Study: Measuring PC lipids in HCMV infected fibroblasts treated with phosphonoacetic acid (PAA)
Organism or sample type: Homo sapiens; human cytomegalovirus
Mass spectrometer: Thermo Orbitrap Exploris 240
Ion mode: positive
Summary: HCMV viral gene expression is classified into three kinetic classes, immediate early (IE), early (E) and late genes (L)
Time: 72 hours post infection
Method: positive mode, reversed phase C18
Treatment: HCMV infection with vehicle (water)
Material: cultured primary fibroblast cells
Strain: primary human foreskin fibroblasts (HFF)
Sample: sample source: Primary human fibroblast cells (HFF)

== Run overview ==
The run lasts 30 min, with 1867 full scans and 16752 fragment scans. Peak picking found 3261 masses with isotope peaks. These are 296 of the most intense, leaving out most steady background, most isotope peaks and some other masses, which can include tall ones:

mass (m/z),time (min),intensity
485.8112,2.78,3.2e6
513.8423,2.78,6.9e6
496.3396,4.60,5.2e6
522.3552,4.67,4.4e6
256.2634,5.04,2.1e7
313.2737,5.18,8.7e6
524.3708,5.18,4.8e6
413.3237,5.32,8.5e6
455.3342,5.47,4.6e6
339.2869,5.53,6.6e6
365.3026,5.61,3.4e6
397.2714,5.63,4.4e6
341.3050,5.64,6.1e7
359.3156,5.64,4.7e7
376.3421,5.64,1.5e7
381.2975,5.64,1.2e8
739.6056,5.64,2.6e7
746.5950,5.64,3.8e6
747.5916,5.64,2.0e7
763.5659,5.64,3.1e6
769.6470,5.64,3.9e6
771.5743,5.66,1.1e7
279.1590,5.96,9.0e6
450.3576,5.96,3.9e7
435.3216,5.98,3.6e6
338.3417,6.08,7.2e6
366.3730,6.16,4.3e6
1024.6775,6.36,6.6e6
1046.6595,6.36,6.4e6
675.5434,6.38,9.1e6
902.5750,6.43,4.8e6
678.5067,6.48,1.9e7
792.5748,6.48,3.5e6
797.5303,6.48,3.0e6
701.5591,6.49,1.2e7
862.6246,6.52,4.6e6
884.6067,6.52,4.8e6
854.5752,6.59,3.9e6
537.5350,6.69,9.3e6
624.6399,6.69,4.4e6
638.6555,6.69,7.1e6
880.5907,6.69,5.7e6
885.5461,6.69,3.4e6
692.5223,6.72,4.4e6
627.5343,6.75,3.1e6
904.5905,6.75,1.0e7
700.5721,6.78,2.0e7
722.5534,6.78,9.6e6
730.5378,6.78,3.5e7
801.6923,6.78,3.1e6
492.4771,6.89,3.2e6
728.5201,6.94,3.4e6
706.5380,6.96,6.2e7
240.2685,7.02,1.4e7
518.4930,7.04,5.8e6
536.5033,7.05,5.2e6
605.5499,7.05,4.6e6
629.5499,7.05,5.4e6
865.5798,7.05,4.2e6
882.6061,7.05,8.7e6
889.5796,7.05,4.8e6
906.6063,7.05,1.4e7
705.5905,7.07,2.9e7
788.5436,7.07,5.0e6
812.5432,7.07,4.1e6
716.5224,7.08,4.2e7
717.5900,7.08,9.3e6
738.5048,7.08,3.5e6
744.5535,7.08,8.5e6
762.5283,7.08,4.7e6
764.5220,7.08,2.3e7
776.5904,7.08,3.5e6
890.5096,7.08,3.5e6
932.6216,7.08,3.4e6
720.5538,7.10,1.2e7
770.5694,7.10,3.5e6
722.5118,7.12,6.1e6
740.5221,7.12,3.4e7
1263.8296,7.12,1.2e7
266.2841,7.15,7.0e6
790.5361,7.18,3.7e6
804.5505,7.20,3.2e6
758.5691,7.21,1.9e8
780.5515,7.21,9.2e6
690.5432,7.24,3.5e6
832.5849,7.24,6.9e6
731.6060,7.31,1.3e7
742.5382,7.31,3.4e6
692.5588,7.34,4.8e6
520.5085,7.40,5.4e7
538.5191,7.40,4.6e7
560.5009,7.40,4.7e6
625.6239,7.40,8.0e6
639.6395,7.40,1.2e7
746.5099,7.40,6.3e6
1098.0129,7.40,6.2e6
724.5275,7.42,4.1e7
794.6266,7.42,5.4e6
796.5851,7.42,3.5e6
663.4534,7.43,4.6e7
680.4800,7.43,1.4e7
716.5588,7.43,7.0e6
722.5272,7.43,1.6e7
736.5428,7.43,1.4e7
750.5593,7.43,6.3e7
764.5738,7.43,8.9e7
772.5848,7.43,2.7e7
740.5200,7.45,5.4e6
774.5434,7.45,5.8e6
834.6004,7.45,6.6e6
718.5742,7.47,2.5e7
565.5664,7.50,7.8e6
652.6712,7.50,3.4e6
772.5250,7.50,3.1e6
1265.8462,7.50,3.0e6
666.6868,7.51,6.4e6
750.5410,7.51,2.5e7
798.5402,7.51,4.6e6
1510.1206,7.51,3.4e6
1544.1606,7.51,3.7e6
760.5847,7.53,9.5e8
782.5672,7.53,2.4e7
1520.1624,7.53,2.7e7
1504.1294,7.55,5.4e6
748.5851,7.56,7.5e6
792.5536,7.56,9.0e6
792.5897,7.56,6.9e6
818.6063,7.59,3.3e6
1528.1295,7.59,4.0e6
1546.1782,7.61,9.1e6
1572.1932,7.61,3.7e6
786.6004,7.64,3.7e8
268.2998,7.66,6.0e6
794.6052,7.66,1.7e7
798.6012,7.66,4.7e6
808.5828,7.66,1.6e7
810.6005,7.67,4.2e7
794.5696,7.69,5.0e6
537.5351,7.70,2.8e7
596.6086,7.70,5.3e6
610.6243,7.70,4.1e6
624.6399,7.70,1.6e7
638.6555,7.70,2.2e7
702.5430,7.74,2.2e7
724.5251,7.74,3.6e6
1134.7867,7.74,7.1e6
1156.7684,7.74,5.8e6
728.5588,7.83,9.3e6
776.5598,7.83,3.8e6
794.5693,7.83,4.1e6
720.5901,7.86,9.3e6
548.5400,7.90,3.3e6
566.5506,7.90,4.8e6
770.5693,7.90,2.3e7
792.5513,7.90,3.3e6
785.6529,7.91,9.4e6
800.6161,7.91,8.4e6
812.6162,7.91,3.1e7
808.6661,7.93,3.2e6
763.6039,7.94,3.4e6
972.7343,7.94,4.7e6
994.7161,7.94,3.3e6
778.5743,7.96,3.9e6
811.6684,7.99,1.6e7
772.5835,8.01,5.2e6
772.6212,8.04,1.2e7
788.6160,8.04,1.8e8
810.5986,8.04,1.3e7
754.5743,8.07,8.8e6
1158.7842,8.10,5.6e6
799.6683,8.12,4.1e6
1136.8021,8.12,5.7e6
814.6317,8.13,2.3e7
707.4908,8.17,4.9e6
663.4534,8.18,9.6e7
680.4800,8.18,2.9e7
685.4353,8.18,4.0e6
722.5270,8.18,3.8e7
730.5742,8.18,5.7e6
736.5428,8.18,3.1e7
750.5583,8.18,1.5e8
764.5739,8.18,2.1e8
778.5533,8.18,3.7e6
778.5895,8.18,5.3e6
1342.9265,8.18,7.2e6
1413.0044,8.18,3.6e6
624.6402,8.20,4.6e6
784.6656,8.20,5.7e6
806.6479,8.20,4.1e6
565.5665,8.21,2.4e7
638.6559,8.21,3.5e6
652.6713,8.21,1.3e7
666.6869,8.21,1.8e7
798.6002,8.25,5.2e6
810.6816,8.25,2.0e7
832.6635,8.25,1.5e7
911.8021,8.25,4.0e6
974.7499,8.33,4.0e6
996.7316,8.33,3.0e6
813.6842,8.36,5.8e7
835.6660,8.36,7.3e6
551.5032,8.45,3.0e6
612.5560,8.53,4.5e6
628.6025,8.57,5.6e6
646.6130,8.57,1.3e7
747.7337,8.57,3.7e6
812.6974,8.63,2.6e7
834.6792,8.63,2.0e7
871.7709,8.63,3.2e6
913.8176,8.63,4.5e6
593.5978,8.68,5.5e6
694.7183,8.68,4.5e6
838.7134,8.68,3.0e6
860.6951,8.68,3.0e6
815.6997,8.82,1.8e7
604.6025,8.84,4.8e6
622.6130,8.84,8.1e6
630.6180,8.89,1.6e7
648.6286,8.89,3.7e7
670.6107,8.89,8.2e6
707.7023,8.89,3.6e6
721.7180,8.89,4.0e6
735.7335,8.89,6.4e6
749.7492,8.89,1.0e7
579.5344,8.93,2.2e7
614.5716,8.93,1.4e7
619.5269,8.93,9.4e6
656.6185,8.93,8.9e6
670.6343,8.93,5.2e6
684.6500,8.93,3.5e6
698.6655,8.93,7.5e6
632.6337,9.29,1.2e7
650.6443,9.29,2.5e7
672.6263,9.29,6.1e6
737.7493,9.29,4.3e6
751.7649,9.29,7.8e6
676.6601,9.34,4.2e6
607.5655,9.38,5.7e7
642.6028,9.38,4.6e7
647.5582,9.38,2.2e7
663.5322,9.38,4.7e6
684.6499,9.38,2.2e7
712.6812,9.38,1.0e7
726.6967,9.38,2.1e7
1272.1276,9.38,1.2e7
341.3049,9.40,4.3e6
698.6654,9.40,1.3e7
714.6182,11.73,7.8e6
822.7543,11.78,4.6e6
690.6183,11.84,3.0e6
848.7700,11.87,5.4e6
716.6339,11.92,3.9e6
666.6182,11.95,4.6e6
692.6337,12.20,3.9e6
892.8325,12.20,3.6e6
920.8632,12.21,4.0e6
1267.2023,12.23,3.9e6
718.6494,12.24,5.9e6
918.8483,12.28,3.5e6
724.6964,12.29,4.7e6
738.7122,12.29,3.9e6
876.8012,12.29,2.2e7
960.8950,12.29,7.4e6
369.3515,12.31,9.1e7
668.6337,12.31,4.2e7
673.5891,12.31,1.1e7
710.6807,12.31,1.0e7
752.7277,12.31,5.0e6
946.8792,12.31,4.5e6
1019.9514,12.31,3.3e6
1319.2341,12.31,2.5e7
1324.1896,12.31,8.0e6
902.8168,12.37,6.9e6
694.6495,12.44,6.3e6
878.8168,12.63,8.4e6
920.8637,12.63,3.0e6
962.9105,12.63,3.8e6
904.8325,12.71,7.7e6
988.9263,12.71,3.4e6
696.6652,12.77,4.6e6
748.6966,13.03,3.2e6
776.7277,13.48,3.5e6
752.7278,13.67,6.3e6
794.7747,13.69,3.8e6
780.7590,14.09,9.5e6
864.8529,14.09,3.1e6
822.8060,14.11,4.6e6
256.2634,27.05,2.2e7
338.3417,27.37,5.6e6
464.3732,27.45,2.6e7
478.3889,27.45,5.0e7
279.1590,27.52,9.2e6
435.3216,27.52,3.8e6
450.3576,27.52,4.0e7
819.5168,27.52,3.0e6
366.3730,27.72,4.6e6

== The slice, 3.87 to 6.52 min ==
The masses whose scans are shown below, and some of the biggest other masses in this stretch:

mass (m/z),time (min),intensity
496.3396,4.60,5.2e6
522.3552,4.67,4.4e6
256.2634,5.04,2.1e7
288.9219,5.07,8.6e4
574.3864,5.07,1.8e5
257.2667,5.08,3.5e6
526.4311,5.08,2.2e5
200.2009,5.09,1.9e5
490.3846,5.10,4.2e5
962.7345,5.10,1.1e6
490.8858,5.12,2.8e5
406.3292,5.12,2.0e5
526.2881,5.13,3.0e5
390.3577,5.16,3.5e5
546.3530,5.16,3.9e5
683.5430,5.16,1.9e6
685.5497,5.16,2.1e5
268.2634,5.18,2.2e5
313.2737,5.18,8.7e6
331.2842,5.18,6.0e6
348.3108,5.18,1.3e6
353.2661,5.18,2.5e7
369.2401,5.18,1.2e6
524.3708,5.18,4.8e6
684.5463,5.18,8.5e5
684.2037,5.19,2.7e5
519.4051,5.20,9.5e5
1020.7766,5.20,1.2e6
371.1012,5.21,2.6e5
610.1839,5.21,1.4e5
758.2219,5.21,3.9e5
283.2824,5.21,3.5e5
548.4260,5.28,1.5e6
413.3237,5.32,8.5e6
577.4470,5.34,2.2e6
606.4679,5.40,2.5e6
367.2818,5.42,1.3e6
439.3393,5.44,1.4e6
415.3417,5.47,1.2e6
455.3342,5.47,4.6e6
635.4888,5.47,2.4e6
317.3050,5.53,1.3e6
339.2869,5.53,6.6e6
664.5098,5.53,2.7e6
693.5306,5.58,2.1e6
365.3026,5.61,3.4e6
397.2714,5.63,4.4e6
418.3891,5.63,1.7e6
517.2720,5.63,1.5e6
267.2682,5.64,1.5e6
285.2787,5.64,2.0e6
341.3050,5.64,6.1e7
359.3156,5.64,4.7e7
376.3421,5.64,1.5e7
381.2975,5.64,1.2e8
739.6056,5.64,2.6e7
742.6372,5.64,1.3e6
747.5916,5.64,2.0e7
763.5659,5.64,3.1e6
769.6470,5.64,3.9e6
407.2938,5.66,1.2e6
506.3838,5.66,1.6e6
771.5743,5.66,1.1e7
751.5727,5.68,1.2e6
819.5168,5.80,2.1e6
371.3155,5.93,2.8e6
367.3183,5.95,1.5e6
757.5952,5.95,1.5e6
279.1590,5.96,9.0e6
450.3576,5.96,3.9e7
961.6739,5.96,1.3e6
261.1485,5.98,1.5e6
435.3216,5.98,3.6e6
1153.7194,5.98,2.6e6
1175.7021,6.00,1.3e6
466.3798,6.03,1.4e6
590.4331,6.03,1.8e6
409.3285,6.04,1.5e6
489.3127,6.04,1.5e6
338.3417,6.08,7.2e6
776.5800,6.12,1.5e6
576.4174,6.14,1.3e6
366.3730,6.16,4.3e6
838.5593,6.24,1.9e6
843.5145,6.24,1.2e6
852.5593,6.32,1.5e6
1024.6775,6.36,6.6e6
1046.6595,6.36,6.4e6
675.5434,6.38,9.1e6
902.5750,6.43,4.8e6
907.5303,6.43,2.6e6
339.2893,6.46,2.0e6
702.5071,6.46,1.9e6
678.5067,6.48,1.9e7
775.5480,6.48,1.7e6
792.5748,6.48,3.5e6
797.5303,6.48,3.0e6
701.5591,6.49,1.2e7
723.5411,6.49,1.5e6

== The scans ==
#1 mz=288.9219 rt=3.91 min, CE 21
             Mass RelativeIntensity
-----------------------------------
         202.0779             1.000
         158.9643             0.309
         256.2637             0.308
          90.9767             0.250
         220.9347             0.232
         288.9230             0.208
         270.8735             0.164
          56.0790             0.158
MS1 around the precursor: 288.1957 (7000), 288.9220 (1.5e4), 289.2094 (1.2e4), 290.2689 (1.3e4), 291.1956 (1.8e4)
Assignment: Reads as inorganic or metal-containing ion.

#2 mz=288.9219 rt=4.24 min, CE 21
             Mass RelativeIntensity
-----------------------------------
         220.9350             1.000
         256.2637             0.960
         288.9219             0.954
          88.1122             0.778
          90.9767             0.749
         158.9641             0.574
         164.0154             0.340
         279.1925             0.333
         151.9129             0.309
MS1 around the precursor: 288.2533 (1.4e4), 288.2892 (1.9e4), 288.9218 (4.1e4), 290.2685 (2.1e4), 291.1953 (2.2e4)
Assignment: Reads as inorganic or metal-containing ion.

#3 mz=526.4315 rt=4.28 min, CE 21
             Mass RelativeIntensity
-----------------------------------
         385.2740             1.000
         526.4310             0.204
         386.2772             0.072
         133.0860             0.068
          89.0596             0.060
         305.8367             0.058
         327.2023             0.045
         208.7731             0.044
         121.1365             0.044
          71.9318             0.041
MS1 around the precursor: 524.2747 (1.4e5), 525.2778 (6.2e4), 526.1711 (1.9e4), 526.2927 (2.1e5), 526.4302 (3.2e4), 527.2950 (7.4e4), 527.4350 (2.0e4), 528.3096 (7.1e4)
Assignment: Tentative composition C27H60NO8+. The call may need more than this one scan. Some main peaks are unassigned, so the spectrum may be mixed. The spectrum may be mixed.

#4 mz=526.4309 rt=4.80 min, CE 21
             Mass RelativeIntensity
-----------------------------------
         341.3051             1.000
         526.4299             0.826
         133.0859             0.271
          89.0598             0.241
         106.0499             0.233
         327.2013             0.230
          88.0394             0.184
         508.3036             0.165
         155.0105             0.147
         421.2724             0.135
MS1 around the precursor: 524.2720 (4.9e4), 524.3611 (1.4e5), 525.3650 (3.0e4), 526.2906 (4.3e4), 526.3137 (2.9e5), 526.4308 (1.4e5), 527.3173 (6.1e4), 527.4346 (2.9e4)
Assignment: Tentative composition C27H60NO8+. The spectrum may be mixed.

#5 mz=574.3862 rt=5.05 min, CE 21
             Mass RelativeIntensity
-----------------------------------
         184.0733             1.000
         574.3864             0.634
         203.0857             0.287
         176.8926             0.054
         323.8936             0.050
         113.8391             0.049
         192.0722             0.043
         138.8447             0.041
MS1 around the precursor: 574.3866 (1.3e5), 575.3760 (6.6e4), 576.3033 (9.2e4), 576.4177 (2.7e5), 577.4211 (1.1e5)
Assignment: Tentative composition C30H57NO7P+.
Annotated peaks: 574.3864 precursor; 203.0857 C16H11+; 184.0733 C5H15NO4P+

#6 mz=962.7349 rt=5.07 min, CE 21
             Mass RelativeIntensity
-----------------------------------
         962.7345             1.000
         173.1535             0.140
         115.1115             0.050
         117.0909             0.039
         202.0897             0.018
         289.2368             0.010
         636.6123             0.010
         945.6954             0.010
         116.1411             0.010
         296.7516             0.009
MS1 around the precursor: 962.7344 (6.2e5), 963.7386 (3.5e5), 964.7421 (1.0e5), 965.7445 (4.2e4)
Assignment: Formula: undetermined. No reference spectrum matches.

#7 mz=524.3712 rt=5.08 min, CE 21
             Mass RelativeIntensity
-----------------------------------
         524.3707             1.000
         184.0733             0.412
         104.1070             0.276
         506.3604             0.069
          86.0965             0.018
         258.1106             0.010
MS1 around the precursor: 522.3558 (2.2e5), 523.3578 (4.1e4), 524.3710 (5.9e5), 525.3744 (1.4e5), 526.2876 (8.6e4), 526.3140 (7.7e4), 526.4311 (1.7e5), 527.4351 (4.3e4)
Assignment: Level 3: LPC 18:0 | C26H54NO7P | [M+H]+. The spectrum gives chain length, not branching or attachment site.
Annotated peaks: 524.3707 precursor; 506.3604 C26H53NO6P+ (loss of H2O); 184.0733 C5H15NO4P+; 104.1070 C5H14NO+; 86.0965 C5H12N+

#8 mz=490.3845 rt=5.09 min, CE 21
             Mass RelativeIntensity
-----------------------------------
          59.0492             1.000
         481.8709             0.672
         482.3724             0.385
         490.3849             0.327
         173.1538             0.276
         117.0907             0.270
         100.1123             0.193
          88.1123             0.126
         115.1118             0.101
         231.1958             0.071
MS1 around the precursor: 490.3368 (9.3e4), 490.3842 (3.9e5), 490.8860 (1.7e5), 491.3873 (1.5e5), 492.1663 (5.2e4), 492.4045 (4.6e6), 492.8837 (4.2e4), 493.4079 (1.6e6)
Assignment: Formula: undetermined. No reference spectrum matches.

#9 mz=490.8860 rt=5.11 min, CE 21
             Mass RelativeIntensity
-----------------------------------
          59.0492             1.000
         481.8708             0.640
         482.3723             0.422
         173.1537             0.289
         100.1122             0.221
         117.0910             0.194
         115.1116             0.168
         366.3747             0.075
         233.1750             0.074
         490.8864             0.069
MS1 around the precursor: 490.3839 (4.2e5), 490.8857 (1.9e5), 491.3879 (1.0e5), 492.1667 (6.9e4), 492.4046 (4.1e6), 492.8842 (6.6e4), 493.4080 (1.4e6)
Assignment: Formula: undetermined. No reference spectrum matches. The spectrum may be mixed.

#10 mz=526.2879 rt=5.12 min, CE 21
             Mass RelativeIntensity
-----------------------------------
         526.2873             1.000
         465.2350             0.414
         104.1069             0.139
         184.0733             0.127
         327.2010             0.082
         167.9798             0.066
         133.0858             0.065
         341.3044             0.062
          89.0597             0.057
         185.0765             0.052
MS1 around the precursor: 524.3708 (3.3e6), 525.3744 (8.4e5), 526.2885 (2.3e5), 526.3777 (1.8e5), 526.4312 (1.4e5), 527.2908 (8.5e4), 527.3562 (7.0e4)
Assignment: Formula: undetermined. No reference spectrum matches. The spectrum may be mixed.

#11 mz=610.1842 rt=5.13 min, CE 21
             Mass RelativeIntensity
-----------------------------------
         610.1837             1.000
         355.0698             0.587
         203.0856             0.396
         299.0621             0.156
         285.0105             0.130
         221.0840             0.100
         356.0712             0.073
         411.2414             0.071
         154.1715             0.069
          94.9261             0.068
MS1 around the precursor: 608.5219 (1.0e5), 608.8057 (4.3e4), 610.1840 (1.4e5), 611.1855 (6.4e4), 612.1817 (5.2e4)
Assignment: Reads as siloxane background ion.

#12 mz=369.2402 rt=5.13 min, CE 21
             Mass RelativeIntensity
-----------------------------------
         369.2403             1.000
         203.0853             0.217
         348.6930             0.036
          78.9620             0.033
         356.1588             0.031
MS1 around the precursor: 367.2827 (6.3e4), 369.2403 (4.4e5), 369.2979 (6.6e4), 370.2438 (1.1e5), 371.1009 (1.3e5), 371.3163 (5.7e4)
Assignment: The ion is C19H38KO4+. This ion alone may not settle the call.

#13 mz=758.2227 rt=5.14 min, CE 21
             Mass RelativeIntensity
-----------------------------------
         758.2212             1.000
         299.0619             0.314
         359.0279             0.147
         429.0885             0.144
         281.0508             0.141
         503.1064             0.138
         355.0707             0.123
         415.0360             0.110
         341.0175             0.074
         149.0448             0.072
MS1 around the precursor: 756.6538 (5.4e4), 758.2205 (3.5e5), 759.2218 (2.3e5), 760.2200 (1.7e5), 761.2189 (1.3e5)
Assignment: Formula: undetermined. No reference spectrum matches.

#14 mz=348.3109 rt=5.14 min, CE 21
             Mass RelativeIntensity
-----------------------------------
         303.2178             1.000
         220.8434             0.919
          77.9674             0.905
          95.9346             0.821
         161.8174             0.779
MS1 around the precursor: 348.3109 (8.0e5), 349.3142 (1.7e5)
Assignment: Elutes with scan 12, and together they fit one molecule, C19H38O4, as [M+K]+ there and [M+NH4]+ here. That would make the ion C19H42NO4+.

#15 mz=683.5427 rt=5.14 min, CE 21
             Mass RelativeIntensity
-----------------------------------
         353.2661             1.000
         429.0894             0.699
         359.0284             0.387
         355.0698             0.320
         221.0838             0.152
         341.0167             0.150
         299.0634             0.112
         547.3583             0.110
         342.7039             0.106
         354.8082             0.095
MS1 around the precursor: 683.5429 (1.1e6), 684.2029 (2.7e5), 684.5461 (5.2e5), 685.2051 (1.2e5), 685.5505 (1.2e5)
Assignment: Appears at about the same time as scan 12, and together they fit one molecule, C19H38O4, as [M+K]+ there and [2M+Na]+ here. From this scan alone: Reads as siloxane background ion.

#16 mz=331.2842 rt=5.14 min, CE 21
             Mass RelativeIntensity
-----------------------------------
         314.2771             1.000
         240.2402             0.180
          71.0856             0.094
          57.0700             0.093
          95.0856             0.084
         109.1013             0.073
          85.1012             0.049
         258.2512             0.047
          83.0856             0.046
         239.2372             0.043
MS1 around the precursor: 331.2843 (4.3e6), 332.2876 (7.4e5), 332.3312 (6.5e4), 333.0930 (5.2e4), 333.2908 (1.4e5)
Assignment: Comes out with scan 12, and the two masses fit one molecule, C19H38O4, as [M+K]+ there and [M+H]+ here. That would make the ion C19H39O4+.

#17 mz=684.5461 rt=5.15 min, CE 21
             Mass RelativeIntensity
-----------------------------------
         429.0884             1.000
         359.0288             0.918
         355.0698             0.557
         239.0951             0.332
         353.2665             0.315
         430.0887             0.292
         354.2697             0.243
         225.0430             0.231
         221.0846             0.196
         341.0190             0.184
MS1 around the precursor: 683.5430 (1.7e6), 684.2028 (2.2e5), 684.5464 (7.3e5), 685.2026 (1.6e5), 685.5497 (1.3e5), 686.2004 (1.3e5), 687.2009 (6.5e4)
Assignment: Reads as siloxane background ion.

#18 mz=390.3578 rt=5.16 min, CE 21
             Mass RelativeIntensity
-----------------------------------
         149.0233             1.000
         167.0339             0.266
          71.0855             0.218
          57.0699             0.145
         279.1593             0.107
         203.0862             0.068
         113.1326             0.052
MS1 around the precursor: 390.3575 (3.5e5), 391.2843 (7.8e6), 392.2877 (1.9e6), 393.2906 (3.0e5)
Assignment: The ion is C22H48NO4+.

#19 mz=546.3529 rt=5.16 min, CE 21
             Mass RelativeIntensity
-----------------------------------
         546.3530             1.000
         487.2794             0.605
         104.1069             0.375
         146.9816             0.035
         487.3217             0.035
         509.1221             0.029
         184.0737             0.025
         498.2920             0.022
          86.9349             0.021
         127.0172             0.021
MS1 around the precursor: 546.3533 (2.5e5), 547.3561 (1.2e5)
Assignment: Appears at about the same time as scan 7, and together they fit one molecule, C26H54NO7P, as [M+H]+ there and [M+Na]+ here. A weak lead: LPC 18:0, C26H54NO7P, [M+Na]+.
Annotated peaks: 546.3530 precursor; 487.2794 C23H45NaO7P+ (loss of C3H9N); 146.9816 C2H5NaO4P+; 104.1069 C5H14NO+

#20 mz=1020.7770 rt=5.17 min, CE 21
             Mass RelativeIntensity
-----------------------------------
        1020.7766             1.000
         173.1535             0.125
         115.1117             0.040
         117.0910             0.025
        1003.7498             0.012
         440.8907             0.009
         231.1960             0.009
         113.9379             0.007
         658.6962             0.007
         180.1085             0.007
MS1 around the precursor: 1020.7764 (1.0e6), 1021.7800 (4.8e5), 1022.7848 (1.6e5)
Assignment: Formula: undetermined. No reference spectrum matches.

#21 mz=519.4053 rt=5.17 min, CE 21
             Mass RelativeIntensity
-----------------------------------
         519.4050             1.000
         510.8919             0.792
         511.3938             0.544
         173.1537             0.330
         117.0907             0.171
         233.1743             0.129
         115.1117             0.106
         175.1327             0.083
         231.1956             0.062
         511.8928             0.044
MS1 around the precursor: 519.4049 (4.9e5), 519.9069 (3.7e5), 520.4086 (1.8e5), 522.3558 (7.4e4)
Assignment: Reads as multiply charged ion. This ion alone may not settle the call.

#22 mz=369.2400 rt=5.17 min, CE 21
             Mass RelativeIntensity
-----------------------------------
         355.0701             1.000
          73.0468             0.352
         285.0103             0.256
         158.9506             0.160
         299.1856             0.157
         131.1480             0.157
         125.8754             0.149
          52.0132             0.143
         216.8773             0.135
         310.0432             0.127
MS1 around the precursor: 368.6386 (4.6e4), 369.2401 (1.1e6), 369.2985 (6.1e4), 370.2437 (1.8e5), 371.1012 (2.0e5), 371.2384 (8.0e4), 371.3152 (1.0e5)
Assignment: The ion is C19H38KO4+. This ion alone may not settle the call. Some main peaks are unassigned, so the spectrum may be mixed.

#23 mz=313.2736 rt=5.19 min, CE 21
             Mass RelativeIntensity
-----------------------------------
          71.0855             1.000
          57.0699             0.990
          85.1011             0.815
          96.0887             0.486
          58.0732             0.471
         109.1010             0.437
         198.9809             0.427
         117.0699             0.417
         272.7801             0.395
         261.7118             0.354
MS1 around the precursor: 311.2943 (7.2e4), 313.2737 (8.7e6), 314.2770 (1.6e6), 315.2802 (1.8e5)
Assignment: Ion C19H37O3+, likely [M+H]+ of C19H36O3; structure open.
Annotated peaks: 117.0699 C9H9+; 109.1010 C8H13+; 85.1011 C6H13+; 71.0855 C5H11+; 57.0699 C4H9+

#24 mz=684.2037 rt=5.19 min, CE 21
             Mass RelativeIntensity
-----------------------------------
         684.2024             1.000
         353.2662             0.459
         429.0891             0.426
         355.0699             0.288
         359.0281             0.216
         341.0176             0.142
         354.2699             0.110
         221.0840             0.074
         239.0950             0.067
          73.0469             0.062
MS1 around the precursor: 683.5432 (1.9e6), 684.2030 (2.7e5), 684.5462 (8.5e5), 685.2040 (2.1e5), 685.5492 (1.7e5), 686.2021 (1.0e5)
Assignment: Reads as siloxane background ion. A better scan would help confirm this. The spectrum may be mixed.

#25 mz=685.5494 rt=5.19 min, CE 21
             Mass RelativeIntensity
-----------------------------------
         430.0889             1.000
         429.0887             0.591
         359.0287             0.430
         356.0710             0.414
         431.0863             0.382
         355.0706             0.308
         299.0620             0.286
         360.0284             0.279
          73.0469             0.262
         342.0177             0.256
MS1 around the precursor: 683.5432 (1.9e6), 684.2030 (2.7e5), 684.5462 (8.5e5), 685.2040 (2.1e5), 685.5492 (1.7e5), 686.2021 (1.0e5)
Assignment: Reads as siloxane background ion. The spectrum may be mixed.

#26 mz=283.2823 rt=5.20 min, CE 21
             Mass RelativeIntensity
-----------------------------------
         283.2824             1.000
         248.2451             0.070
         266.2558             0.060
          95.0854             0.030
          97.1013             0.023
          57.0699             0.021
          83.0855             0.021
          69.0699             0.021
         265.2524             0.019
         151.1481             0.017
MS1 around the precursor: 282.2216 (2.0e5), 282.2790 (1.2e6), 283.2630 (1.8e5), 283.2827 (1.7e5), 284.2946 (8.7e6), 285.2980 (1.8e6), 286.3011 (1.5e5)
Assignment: The ion is C18H36NO+. What was isolated is the M+1 isotope of that ion. The spectrum may be mixed.

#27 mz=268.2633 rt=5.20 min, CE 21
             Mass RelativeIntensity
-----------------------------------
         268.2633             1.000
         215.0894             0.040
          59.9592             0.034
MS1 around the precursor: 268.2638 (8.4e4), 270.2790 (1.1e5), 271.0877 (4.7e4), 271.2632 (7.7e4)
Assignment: The ion is C17H34NO+. A better scan would help confirm this.

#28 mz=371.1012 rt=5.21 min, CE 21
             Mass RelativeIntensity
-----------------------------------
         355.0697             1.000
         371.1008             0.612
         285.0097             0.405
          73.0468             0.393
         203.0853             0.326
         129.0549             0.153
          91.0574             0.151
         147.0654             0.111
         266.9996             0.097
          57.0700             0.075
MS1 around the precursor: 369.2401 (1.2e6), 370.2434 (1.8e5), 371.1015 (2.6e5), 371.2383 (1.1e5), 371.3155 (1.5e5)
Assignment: Reads as siloxane background ion. The spectrum may be mixed.

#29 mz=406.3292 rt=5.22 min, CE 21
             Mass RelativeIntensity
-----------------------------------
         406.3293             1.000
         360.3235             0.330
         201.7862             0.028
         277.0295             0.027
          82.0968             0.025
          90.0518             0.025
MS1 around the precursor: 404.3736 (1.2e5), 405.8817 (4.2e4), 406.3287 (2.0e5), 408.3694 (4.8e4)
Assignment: Tentative composition C23H45NNaO3+. A better scan would help confirm this.
Annotated peaks: 406.3293 precursor; 360.3235 C22H43NNaO+ (loss of CH2O2)

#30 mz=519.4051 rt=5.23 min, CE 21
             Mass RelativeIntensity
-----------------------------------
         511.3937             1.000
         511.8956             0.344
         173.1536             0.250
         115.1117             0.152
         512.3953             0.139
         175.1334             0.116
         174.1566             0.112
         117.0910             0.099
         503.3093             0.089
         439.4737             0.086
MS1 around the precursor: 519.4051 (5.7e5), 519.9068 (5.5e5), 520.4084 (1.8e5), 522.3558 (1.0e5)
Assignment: Reads as multiply charged ion. This ion alone may not settle the call.

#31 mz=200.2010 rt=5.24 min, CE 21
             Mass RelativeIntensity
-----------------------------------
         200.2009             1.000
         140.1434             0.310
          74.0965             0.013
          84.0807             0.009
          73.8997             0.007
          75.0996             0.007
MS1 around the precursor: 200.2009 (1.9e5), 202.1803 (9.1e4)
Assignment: Ion C12H26NO+, likely [M+H]+ of C12H25NO; structure open.
Annotated peaks: 200.2009 precursor; 140.1434 C9H18N+ (loss of C3H8O); 74.0965 C4H12N+

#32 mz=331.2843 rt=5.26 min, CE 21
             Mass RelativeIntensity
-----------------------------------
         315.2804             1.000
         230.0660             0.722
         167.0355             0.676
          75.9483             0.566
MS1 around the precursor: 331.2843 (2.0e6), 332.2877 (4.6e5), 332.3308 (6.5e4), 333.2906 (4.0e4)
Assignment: Appears at about the same time as scan 12, and the two masses fit one molecule, C19H38O4, as [M+K]+ there and [M+H]+ here. That would make the ion C19H39O4+.

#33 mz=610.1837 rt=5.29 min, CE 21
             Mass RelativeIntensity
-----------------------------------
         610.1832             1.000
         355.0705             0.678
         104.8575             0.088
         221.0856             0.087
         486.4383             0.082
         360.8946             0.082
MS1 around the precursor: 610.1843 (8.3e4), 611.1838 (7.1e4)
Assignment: Reads as siloxane background ion. A better scan would help confirm this.

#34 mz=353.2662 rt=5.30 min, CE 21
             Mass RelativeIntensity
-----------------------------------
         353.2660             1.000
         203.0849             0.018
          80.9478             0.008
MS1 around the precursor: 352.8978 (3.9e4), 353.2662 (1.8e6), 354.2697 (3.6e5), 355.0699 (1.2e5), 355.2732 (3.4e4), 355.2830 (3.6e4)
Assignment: Comes out with scan 12, and the two masses fit one molecule, C19H38O4, as [M+K]+ there and [M+Na]+ here. So this ion is probably C19H38NaO4+.

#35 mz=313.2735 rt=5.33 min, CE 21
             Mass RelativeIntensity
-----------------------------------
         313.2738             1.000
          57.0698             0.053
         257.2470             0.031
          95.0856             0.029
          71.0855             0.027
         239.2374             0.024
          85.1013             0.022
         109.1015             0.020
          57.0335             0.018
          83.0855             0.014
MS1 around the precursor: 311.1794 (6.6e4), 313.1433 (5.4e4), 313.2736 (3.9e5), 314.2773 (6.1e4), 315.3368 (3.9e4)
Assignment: A weak lead: MG 16:0, C19H38O4, [M+H-H2O]+.
Annotated peaks: 313.2738 precursor; 257.2470 C16H33O2+ (loss of C3H4O); 239.2374 C16H31O+ (loss of C3H6O2); 109.1015 C8H13+; 95.0856 C7H11+; 85.1013 C6H13+; 83.0855 C6H11+; 71.0855 C5H11+; 57.0698 C4H9+; 57.0335 C3H5O+

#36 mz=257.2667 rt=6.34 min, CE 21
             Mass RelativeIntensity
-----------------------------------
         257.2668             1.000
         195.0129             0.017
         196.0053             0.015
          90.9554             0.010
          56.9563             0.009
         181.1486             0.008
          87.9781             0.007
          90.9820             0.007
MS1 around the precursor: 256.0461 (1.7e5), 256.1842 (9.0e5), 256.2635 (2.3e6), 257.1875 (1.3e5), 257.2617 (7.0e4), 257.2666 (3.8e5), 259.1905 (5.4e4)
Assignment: Tentative composition C16H34NO+. What was isolated is the M+1 isotope of that ion.

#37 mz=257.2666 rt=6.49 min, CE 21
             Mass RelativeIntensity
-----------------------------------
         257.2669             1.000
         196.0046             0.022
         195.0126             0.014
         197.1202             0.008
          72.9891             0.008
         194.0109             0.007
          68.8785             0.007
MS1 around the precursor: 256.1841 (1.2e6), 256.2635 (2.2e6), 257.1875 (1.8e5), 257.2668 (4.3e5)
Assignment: Tentative composition C16H34NO+. What was isolated is the M+1 isotope of that ion.

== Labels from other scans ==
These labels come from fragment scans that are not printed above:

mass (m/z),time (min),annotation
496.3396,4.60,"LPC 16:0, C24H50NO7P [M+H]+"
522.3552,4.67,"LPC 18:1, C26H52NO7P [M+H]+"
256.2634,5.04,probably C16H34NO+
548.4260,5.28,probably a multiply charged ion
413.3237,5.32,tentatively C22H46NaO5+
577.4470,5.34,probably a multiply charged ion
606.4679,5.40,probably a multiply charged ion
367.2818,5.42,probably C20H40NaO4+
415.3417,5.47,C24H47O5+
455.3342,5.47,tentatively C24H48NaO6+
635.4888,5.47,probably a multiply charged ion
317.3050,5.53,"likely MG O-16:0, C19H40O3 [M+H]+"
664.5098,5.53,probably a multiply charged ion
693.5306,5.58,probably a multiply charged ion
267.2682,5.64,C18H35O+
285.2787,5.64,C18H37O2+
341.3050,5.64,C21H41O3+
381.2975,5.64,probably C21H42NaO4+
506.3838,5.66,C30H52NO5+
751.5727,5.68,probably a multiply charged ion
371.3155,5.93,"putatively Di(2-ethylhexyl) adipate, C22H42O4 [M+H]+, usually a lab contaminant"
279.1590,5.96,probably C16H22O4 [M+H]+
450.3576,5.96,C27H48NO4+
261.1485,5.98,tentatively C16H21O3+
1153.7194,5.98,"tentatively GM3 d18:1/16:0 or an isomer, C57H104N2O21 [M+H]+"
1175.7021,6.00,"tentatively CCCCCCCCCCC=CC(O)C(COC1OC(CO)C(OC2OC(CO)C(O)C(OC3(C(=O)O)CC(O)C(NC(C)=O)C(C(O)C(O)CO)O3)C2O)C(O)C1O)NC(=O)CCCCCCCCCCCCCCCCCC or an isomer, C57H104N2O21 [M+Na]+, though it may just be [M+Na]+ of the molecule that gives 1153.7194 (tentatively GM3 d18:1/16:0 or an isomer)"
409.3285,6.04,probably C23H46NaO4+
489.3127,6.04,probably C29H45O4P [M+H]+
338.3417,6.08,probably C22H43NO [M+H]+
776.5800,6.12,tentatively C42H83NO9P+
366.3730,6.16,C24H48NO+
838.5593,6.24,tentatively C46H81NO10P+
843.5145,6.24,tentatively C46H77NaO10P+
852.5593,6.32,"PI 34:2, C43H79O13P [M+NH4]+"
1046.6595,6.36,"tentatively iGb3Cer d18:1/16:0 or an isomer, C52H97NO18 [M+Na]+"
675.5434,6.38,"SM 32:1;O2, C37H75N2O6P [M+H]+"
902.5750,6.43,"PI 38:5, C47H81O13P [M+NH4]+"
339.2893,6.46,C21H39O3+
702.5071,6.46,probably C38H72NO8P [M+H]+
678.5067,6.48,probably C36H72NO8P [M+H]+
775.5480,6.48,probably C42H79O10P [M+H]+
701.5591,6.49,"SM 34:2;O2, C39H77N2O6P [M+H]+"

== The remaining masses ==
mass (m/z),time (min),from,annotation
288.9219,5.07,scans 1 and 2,probably an inorganic or metal-containing ion
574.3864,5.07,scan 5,tentatively C30H57NO7P+
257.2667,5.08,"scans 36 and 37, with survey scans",probably an isotope peak of 256.2634
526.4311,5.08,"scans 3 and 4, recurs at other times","tentatively C27H60NO8+ (the spectrum may be mixed) (perhaps background, or a peak's tail)"
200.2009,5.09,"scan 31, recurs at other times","probably C12H25NO [M+H]+ (perhaps background, or a peak's tail)"
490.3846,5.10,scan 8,not assigned
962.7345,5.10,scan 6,not assigned
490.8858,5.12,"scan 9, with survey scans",probably an isotope peak of 490.3846
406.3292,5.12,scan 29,tentatively C23H45NNaO3+
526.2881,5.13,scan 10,not assigned
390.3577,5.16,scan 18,probably C22H48NO4+
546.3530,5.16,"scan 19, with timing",probably [M+Na]+ of the molecule that gives 524.3708 (LPC 18:0)
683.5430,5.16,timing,probably [2M+Na]+ of the molecule that gives 313.2737 (tentatively MG 16:0)
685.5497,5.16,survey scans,probably an isotope peak of 683.5430
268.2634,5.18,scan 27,probably C17H34NO+
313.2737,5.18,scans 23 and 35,"tentatively MG 16:0, C19H38O4 [M+H-H2O]+"
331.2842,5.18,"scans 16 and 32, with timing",probably [M+H]+ of the molecule that gives 353.2661 (C19H38O4)
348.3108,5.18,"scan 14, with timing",probably [M+NH4]+ of the molecule that gives 353.2661 (C19H38O4)
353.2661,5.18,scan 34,"probably C19H38NaO4+, which with 331.2842, 348.3108 and 369.2401 fits [M+Na]+ of C19H38O4"
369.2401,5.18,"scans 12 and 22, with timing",probably [M+K]+ of the molecule that gives 353.2661 (C19H38O4)
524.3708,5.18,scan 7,"LPC 18:0, C26H54NO7P [M+H]+"
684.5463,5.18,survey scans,probably an isotope peak of 683.5430
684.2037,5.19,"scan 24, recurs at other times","probably a siloxane background ion (perhaps background, or a peak's tail)"
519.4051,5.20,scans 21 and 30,probably a multiply charged ion
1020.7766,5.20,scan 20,not assigned
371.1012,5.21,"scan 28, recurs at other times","probably a siloxane background ion (perhaps background, or a peak's tail)"
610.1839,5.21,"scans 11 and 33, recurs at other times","probably a siloxane background ion (perhaps background, or a peak's tail)"
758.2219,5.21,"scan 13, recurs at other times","not assigned (perhaps background, or a peak's tail)"
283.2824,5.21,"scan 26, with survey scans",probably an isotope peak of 282.2791
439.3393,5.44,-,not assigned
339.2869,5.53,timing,probably [M+Na]+ of the molecule that gives 317.3050 (likely MG O-16:0)
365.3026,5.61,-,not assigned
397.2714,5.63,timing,probably [M+K]+ of the molecule that gives 381.2975 (C21H42O4)
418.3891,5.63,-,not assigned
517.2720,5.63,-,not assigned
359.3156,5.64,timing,probably [M+H]+ of the molecule that gives 381.2975 (C21H42O4)
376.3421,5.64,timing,probably [M+NH4]+ of the molecule that gives 381.2975 (C21H42O4)
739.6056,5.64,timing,probably [2M+Na]+ of the molecule that gives 381.2975 (C21H42O4)
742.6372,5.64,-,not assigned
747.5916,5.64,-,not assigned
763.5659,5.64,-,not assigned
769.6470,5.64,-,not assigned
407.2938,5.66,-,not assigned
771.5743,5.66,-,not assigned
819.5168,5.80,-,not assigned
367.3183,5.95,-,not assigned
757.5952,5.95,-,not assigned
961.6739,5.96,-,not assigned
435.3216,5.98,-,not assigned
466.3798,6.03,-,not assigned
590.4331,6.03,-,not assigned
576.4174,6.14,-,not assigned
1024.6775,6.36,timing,probably [M+H]+ of the molecule that gives 1046.6595 (tentatively iGb3Cer d18:1/16:0 or an isomer)
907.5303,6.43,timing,probably [M+Na]+ of the molecule that gives 902.5750 (PI 38:5)
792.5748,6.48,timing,probably [M+NH4]+ of the molecule that gives 775.5480 (C42H79O10P)
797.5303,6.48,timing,probably [M+Na]+ of the molecule that gives 775.5480 (C42H79O10P)
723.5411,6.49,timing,probably [M+Na]+ of the molecule that gives 701.5591 (SM 34:2;O2)

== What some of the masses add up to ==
- At 5.18 min, 2 masses probably come from one molecule, LPC 18:0 (C26H54NO7P): 524.3708 [M+H]+ and 546.3530 [M+Na]+.
- At 5.18 min, 2 masses probably come from one molecule, tentatively MG 16:0 (C19H38O4): 313.2737 [M+H-H2O]+ and 683.5430 [2M+Na]+.
- At 5.18 min, 4 masses probably come from one molecule, C19H38O4: 353.2661 [M+Na]+, 331.2842 [M+H]+, 348.3108 [M+NH4]+ and 369.2401 [M+K]+.
- At 5.53 min, 2 masses probably come from one molecule, likely MG O-16:0 (C19H40O3): 317.3050 [M+H]+ and 339.2869 [M+Na]+.
- At 5.64 min, 5 masses probably come from one molecule, C21H42O4: 381.2975 [M+Na]+, 359.3156 [M+H]+, 376.3421 [M+NH4]+, 397.2714 [M+K]+ and 739.6056 [2M+Na]+.
- At 6.36 min, 2 masses probably come from one molecule, tentatively iGb3Cer d18:1/16:0 or an isomer (C52H97NO18): 1046.6595 [M+Na]+ and 1024.6775 [M+H]+.
- At 6.43 min, 2 masses probably come from one molecule, PI 38:5 (C47H81O13P): 902.5750 [M+NH4]+ and 907.5303 [M+Na]+.
- At 6.48 min, 3 masses probably come from one molecule, C42H79O10P: 775.5480 [M+H]+, 797.5303 [M+Na]+ and 792.5748 [M+NH4]+.
- At 6.49 min, 2 masses probably come from one molecule, SM 34:2;O2 (C39H77N2O6P): 701.5591 [M+H]+ and 723.5411 [M+Na]+.